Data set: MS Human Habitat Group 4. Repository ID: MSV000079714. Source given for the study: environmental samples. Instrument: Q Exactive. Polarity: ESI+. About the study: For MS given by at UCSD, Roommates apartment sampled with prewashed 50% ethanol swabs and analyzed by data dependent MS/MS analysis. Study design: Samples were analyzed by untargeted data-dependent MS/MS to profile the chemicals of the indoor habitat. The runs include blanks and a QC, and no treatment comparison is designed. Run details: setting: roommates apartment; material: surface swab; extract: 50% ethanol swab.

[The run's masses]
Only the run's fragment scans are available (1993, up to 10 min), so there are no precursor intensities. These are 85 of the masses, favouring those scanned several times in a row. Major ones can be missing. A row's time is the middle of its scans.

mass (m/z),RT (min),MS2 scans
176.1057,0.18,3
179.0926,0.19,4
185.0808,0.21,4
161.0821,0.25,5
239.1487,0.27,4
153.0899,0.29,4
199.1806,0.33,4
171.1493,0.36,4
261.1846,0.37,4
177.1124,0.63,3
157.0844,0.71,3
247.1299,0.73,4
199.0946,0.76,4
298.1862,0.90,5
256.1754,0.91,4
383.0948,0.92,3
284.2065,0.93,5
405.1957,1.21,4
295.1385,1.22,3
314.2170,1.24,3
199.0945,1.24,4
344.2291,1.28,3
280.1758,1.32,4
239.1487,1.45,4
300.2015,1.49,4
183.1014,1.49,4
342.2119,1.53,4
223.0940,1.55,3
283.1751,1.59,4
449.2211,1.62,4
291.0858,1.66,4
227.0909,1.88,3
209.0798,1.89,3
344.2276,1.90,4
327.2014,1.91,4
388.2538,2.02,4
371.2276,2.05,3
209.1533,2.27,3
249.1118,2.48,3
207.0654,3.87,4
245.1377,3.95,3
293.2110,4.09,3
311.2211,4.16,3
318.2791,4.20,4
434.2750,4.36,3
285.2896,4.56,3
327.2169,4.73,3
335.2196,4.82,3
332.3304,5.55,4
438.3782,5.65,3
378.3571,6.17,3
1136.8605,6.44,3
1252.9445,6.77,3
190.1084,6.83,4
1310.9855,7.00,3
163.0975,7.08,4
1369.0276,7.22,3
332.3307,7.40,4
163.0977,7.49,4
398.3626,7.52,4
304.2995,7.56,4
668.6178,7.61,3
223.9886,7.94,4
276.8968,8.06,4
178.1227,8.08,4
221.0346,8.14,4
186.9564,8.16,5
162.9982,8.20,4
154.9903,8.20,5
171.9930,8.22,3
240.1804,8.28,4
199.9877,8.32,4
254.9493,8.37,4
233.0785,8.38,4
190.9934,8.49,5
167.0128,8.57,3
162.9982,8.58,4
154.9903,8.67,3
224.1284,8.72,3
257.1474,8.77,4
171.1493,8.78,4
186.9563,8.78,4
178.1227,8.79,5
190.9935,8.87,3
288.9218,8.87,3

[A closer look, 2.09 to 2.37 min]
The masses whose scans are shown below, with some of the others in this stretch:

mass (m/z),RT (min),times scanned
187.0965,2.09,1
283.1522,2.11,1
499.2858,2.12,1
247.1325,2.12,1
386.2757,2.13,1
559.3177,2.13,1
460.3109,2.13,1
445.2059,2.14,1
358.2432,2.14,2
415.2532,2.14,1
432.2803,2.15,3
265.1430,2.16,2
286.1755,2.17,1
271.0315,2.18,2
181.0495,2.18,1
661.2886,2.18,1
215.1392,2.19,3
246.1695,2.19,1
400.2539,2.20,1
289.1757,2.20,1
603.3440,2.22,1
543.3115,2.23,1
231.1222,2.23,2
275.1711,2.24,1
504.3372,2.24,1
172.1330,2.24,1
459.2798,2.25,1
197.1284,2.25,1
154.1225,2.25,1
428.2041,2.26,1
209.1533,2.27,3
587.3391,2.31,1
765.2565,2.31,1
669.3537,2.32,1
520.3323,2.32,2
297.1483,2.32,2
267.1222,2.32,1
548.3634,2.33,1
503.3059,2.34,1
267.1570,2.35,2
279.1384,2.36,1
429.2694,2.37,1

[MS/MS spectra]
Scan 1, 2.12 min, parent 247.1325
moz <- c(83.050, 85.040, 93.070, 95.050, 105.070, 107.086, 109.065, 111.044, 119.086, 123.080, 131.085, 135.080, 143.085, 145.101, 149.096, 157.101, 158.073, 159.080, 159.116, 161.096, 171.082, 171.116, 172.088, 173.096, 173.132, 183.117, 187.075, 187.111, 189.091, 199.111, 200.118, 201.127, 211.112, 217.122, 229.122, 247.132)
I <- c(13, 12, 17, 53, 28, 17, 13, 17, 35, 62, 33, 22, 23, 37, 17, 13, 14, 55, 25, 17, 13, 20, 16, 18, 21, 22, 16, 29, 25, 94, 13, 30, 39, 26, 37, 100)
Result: The ion is C15H19O3+.
Fragment ions: 247.132 C15H19O3+ precursor | 229.122 C15H17O2+ | 217.122 C14H17O2+ | 211.112 C15H15O+ | 201.127 C14H17O+ | 199.111 C14H15O+ | 189.091 C12H13O2+ | 187.111 C13H15O+ | 187.075 C12H11O2+ | 183.117 C14H15+ | 173.132 C13H17+ | 173.096 C12H13O+ | 172.088 C12H12O+• | 171.116 C13H15+ | 161.096 C11H13O+ | 159.116 C12H15+ | 159.080 C11H11O+ | 158.073 C11H10O+• | 157.101 C12H13+ | 149.096 C10H13O+ | 145.101 C11H13+ | 143.085 C11H11+ | 135.080 C9H11O+ | 131.085 C10H11+ | 123.080 C8H11O+ | 119.086 C9H11+ | 111.044 C6H7O2+ | 109.065 C7H9O+ | 107.086 C8H11+ | 105.070 C8H9+ | 95.050 C6H7O+ | 93.070 C7H9+ | 83.050 C5H7O+

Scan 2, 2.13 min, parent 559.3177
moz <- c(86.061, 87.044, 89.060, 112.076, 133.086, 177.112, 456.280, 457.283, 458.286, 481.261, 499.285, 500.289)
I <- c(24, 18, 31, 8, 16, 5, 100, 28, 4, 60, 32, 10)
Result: Low-mass fragments fit 112.076 C6H10NO+, 89.060 C4H9O2+, 87.044 C4H7O2+, 86.061 C4H8NO+. Commonly read as 89.060 (polyethylene glycol unit), though other structures fit.

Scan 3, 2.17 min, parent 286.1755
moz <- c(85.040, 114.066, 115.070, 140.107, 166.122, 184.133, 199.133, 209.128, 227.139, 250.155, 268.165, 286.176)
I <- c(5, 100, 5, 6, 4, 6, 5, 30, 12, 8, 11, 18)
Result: Best formula C13H23N3O4 as [M+H]+; not identified further.
Fragment ions: 286.176 C13H24N3O4+ precursor | 268.165 C13H22N3O3+ | 250.155 C13H20N3O2+ | 227.139 C11H19N2O3+ | 209.128 C11H17N2O2+ | 199.133 C11H19O3+ | 184.133 C10H18NO2+ | 166.122 C10H16NO+ | 140.107 C8H14NO+ | 114.066 C4H8N3O+ | 85.040 C3H5N2O+

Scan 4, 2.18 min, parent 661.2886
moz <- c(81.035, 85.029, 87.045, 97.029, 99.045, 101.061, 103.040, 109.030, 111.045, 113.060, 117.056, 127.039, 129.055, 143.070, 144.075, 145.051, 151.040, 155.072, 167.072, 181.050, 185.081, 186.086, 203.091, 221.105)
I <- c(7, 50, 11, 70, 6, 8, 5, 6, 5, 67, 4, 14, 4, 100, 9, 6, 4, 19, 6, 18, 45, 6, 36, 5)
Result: Tentative composition C27H49O18+.
Fragment ions: 203.091 C9H15O5+ | 185.081 C9H13O4+ | 181.050 C9H9O4+ | 143.070 C7H11O3+ | 129.055 C6H9O3+ | 127.039 C6H7O3+ | 113.060 C6H9O2+ | 111.045 C6H7O2+ | 97.029 C5H5O2+ | 87.045 C4H7O2+ | 85.029 C4H5O2+

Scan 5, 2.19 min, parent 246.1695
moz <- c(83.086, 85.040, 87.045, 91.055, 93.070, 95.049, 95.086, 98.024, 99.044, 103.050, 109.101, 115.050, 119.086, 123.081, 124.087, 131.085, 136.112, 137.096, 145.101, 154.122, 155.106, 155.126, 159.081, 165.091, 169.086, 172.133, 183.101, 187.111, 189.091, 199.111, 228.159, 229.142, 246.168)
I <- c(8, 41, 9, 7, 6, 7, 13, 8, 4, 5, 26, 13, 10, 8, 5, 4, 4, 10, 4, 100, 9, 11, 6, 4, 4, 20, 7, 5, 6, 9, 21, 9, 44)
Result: The ion is C12H24NO4+.
Fragment ions: 246.168 C12H24NO4+ precursor | 228.159 C12H22NO3+ | 183.101 C10H15O3+ | 172.133 C9H18NO2+ | 169.086 C9H13O3+ | 165.091 C10H13O2+ | 155.106 C9H15O2+ | 154.122 C9H16NO+ | 145.101 C11H13+ | 137.096 C9H13O+ | 136.112 C9H14N+ | 131.085 C10H11+ | 123.081 C8H11O+ | 119.086 C9H11+ | 109.101 C8H13+ | 99.044 C5H7O2+ | 98.024 C4H4NO2+ | 95.086 C7H11+ | 95.049 C6H7O+ | 93.070 C7H9+ | 91.055 C7H7+ | 83.086 C6H11+

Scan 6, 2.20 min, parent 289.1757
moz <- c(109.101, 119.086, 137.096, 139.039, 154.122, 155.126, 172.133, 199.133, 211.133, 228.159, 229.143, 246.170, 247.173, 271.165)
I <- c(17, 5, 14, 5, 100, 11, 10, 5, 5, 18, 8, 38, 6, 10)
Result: Ion C13H25N2O5+, likely [M+H]+ of C13H24N2O5; structure open.
Fragment ions: 271.165 C13H23N2O4+ | 246.170 C12H24NO4+ | 229.143 C12H21O4+ | 228.159 C12H22NO3+ | 211.133 C12H19O3+ | 199.133 C11H19O3+ | 172.133 C9H18NO2+ | 154.122 C9H16NO+ | 139.039 C7H7O3+ | 137.096 C9H13O+ | 119.086 C9H11+ | 109.101 C8H13+

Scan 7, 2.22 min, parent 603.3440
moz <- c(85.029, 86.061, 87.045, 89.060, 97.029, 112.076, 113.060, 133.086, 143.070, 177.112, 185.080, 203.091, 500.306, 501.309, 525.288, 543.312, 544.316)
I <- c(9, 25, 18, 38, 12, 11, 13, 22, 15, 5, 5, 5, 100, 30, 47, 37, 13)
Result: Low-mass fragments fit 113.060 C6H9O2+, 112.076 C6H10NO+, 97.029 C5H5O2+, 89.060 C4H9O2+, 87.045 C4H7O2+, 86.061 C4H8NO+, 85.029 C4H5O2+. Commonly read as 89.060 (polyethylene glycol unit), though other structures fit.

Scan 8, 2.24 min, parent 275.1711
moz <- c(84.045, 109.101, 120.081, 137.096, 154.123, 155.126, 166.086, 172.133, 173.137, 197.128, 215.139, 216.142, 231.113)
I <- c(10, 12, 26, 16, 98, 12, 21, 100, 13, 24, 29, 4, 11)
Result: Low-mass fragments fit 84.045 C4H6NO+. Formula candidates: C11H23N4O4+, score 0.29.

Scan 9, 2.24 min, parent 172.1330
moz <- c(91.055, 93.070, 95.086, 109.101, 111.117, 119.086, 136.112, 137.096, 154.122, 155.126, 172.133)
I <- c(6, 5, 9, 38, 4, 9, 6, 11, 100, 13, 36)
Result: The ion is C9H18NO2+.
Fragment ions: 172.133 C9H18NO2+ precursor | 154.122 C9H16NO+ | 137.096 C9H13O+ | 136.112 C9H14N+ | 119.086 C9H11+ | 111.117 C8H15+ | 109.101 C8H13+ | 95.086 C7H11+ | 93.070 C7H9+ | 91.055 C7H7+

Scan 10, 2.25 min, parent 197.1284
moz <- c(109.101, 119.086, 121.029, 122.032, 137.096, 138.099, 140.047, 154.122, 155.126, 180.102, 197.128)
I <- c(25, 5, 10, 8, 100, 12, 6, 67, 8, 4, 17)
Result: Ion C10H17N2O2+, likely [M+H]+ of C10H16N2O2; structure open.
Fragment ions: 197.128 C10H17N2O2+ precursor | 180.102 C10H14NO2+ | 154.122 C9H16NO+ | 137.096 C9H13O+ | 119.086 C9H11+ | 109.101 C8H13+

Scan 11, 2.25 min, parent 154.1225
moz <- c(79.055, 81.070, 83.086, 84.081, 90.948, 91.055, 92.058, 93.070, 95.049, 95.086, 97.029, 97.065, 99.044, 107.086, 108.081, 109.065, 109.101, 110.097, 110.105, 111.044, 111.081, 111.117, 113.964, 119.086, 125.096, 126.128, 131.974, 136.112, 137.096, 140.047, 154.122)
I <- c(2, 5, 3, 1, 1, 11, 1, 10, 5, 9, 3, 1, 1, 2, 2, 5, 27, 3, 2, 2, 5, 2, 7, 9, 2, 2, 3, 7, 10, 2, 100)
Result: The ion is C9H16NO+.
Fragment ions: 154.122 C9H16NO+ precursor | 137.096 C9H13O+ | 136.112 C9H14N+ | 126.128 C8H16N+ | 125.096 C8H13O+ | 119.086 C9H11+ | 111.117 C8H15+ | 111.081 C7H11O+ | 110.097 C7H12N+ | 109.101 C8H13+ | 109.065 C7H9O+ | 108.081 C7H10N+ | 107.086 C8H11+ | 97.065 C6H9O+ | 95.086 C7H11+ | 95.049 C6H7O+ | 93.070 C7H9+ | 91.055 C7H7+ | 84.081 C5H10N+ | 83.086 C6H11+ | 81.070 C6H9+ | 79.055 C6H7+

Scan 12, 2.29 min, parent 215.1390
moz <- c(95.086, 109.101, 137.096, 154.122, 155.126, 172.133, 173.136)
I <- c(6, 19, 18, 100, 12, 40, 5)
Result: The ion is C10H19N2O3+.
Fragment ions: 172.133 C9H18NO2+ | 154.122 C9H16NO+ | 137.096 C9H13O+ | 109.101 C8H13+ | 95.086 C7H11+

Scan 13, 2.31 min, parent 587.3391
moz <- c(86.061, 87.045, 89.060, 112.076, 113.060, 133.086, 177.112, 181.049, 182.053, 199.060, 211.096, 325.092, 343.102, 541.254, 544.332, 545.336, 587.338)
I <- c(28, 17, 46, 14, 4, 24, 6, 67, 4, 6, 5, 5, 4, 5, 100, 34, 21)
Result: Precursor loses HNCO to 544.332. Low-mass fragments fit 112.076 C6H10NO+, 89.060 C4H9O2+, 87.045 C4H7O2+, 86.061 C4H8NO+. Commonly read as 89.060 (polyethylene glycol unit), though other structures fit.

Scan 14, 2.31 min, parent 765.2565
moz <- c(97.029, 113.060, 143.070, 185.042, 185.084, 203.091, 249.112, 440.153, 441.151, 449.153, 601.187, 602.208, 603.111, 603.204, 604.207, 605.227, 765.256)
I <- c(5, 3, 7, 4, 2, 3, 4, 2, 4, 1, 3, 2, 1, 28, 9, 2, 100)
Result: [M+Na]+ of C34H46O18: Eleutheroside E, COc1cc(C2OCC3C(c4cc(OC)c(OC5OC(CO)C(O)C(O)C5O)c(OC)c4)OCC23)cc(OC)c1OC1OC(CO)C(O)C(O)C1O, or an isomer much like it. Likely class: Lignan glycosides.
Fragment ions: 765.256 C34H46NaO18+ precursor | 603.204 C28H36NaO13+ | 601.187 C28H34NaO13+ | 449.153 C15H29O15+ | 441.151 C22H26NaO8+ | 249.112 C14H17O4+ | 203.091 C9H15O5+ | 185.042 C6H10NaO5+ | 143.070 C7H11O3+ | 113.060 C6H9O2+ | 97.029 C5H5O2+
Possible structures for C34H46O18 [M+Na]+ (probability): Eleutheroside E, COc1cc(C2OCC3C(c4cc(OC)c(OC5OC(CO)C(O)C(O)C5O)c(OC)c4)OCC23)cc(OC)c1OC1OC(CO)C(O)C(O)C1O: 47% | not listed: 53%

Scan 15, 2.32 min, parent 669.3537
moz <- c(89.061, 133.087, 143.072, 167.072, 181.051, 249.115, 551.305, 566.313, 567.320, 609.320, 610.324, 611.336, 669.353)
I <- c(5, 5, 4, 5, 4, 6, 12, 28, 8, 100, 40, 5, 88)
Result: [M+H]+ of C25H44N14O8; probably Capreomycin, NCCCC(N)CC(=O)NCC1NC(=O)C(CO)NC(=O)C(N)CNC(=O)C(C2CCN=C(N)N2)NC(=O)C(=CNC(N)=O)NC1=O or a near isomer.
Fragment ions: 669.353 C25H45N14O8+ precursor | 611.336 C24H43N12O7+ | 609.320 C24H41N12O7+

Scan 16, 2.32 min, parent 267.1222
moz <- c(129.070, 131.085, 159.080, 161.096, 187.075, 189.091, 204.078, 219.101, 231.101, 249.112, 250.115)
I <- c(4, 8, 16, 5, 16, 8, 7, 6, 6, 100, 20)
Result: Ion C14H19O5+, likely [M+H]+ of C14H18O5; structure open.
Fragment ions: 249.112 C14H17O4+ | 231.101 C14H15O3+ | 219.101 C13H15O3+ | 189.091 C12H13O2+ | 187.075 C12H11O2+ | 161.096 C11H13O+ | 159.080 C11H11O+ | 131.085 C10H11+ | 129.070 C10H9+

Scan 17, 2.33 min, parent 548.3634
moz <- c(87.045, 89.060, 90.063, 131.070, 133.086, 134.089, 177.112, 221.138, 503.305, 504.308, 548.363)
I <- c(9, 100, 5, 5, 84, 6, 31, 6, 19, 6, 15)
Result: Ion C24H54NO12+, likely [M+NH4]+ of C24H50O12; structure open. Likely class: Organooxygen compounds.
Fragment ions: 548.363 C24H54NO12+ precursor | 503.305 C22H47O12+ | 221.138 C10H21O5+ | 131.070 C6H11O3+ | 89.060 C4H9O2+ | 87.045 C4H7O2+
Possible structures for C24H50O12 [M+NH4]+ (probability): CCOCCOCCOCCOCCOCCOCCOCCOCCOCCOCCOCCO (in silico): 13% | not listed: 87%

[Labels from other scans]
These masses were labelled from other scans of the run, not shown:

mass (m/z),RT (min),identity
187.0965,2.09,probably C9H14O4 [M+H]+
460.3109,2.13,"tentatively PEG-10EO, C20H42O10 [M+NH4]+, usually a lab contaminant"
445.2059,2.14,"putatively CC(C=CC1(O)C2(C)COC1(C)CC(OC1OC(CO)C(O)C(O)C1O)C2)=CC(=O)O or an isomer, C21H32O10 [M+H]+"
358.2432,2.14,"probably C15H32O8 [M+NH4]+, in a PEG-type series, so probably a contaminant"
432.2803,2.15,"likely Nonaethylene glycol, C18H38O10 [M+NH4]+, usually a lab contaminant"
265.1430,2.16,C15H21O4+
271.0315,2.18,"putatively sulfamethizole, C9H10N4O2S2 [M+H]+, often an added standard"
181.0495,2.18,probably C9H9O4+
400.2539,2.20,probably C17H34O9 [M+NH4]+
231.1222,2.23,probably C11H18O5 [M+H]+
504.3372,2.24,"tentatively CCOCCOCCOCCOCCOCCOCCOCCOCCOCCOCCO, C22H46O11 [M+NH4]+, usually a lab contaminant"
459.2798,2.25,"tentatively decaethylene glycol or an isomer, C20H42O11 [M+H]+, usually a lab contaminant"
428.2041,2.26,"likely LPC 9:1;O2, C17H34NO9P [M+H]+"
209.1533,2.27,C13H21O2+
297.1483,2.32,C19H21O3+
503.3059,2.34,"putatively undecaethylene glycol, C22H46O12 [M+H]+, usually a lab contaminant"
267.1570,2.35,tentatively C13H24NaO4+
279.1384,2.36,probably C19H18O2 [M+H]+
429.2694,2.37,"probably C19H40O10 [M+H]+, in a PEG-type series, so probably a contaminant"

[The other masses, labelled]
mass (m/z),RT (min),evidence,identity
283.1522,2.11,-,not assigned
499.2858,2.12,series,"probably an ethoxylated polymer, in a series with steps of C2H4O"
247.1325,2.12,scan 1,C15H19O3+
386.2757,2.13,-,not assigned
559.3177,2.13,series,"probably an ethoxylated polymer, in a series with steps of C2H4O"
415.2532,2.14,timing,"probably [M+H]+ of the molecule that gives 432.2803 (likely Nonaethylene glycol), usually a lab contaminant"
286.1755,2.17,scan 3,probably C13H23N3O4 [M+H]+
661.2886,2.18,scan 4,tentatively C27H49O18+
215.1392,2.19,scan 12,C10H19N2O3+
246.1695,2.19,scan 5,C12H24NO4+
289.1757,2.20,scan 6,probably C13H24N2O5 [M+H]+
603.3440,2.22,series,"probably an ethoxylated polymer, in a series with steps of C2H4O"
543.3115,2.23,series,"probably an ethoxylated polymer, in a series with steps of C2H4O"
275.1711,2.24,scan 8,not assigned
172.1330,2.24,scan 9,C9H18NO2+
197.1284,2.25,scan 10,probably C10H16N2O2 [M+H]+
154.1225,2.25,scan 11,C9H16NO+
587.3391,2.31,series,"probably an ethoxylated polymer, in a series with steps of C2H4O"
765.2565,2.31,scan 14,"Eleutheroside E or an isomer, C34H46O18 [M+Na]+"
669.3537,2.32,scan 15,"likely Capreomycin or an isomer, C25H44N14O8 [M+H]+"
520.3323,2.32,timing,"probably [M+NH4]+ of the molecule that gives 503.3059 (putatively undecaethylene glycol), usually a lab contaminant"
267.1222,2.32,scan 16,probably C14H18O5 [M+H]+
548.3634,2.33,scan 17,"probably C24H50O12 [M+NH4]+, in a PEG-type series, so probably a contaminant"

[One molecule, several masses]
- At 2.15 min, 2 masses probably come from one molecule, likely Nonaethylene glycol (C18H38O10), usually a lab contaminant: 432.2803 [M+NH4]+ and 415.2532 [M+H]+.
- At 2.34 min, 2 masses probably come from one molecule, putatively undecaethylene glycol (C22H46O12), usually a lab contaminant: 503.3059 [M+H]+ and 520.3323 [M+NH4]+.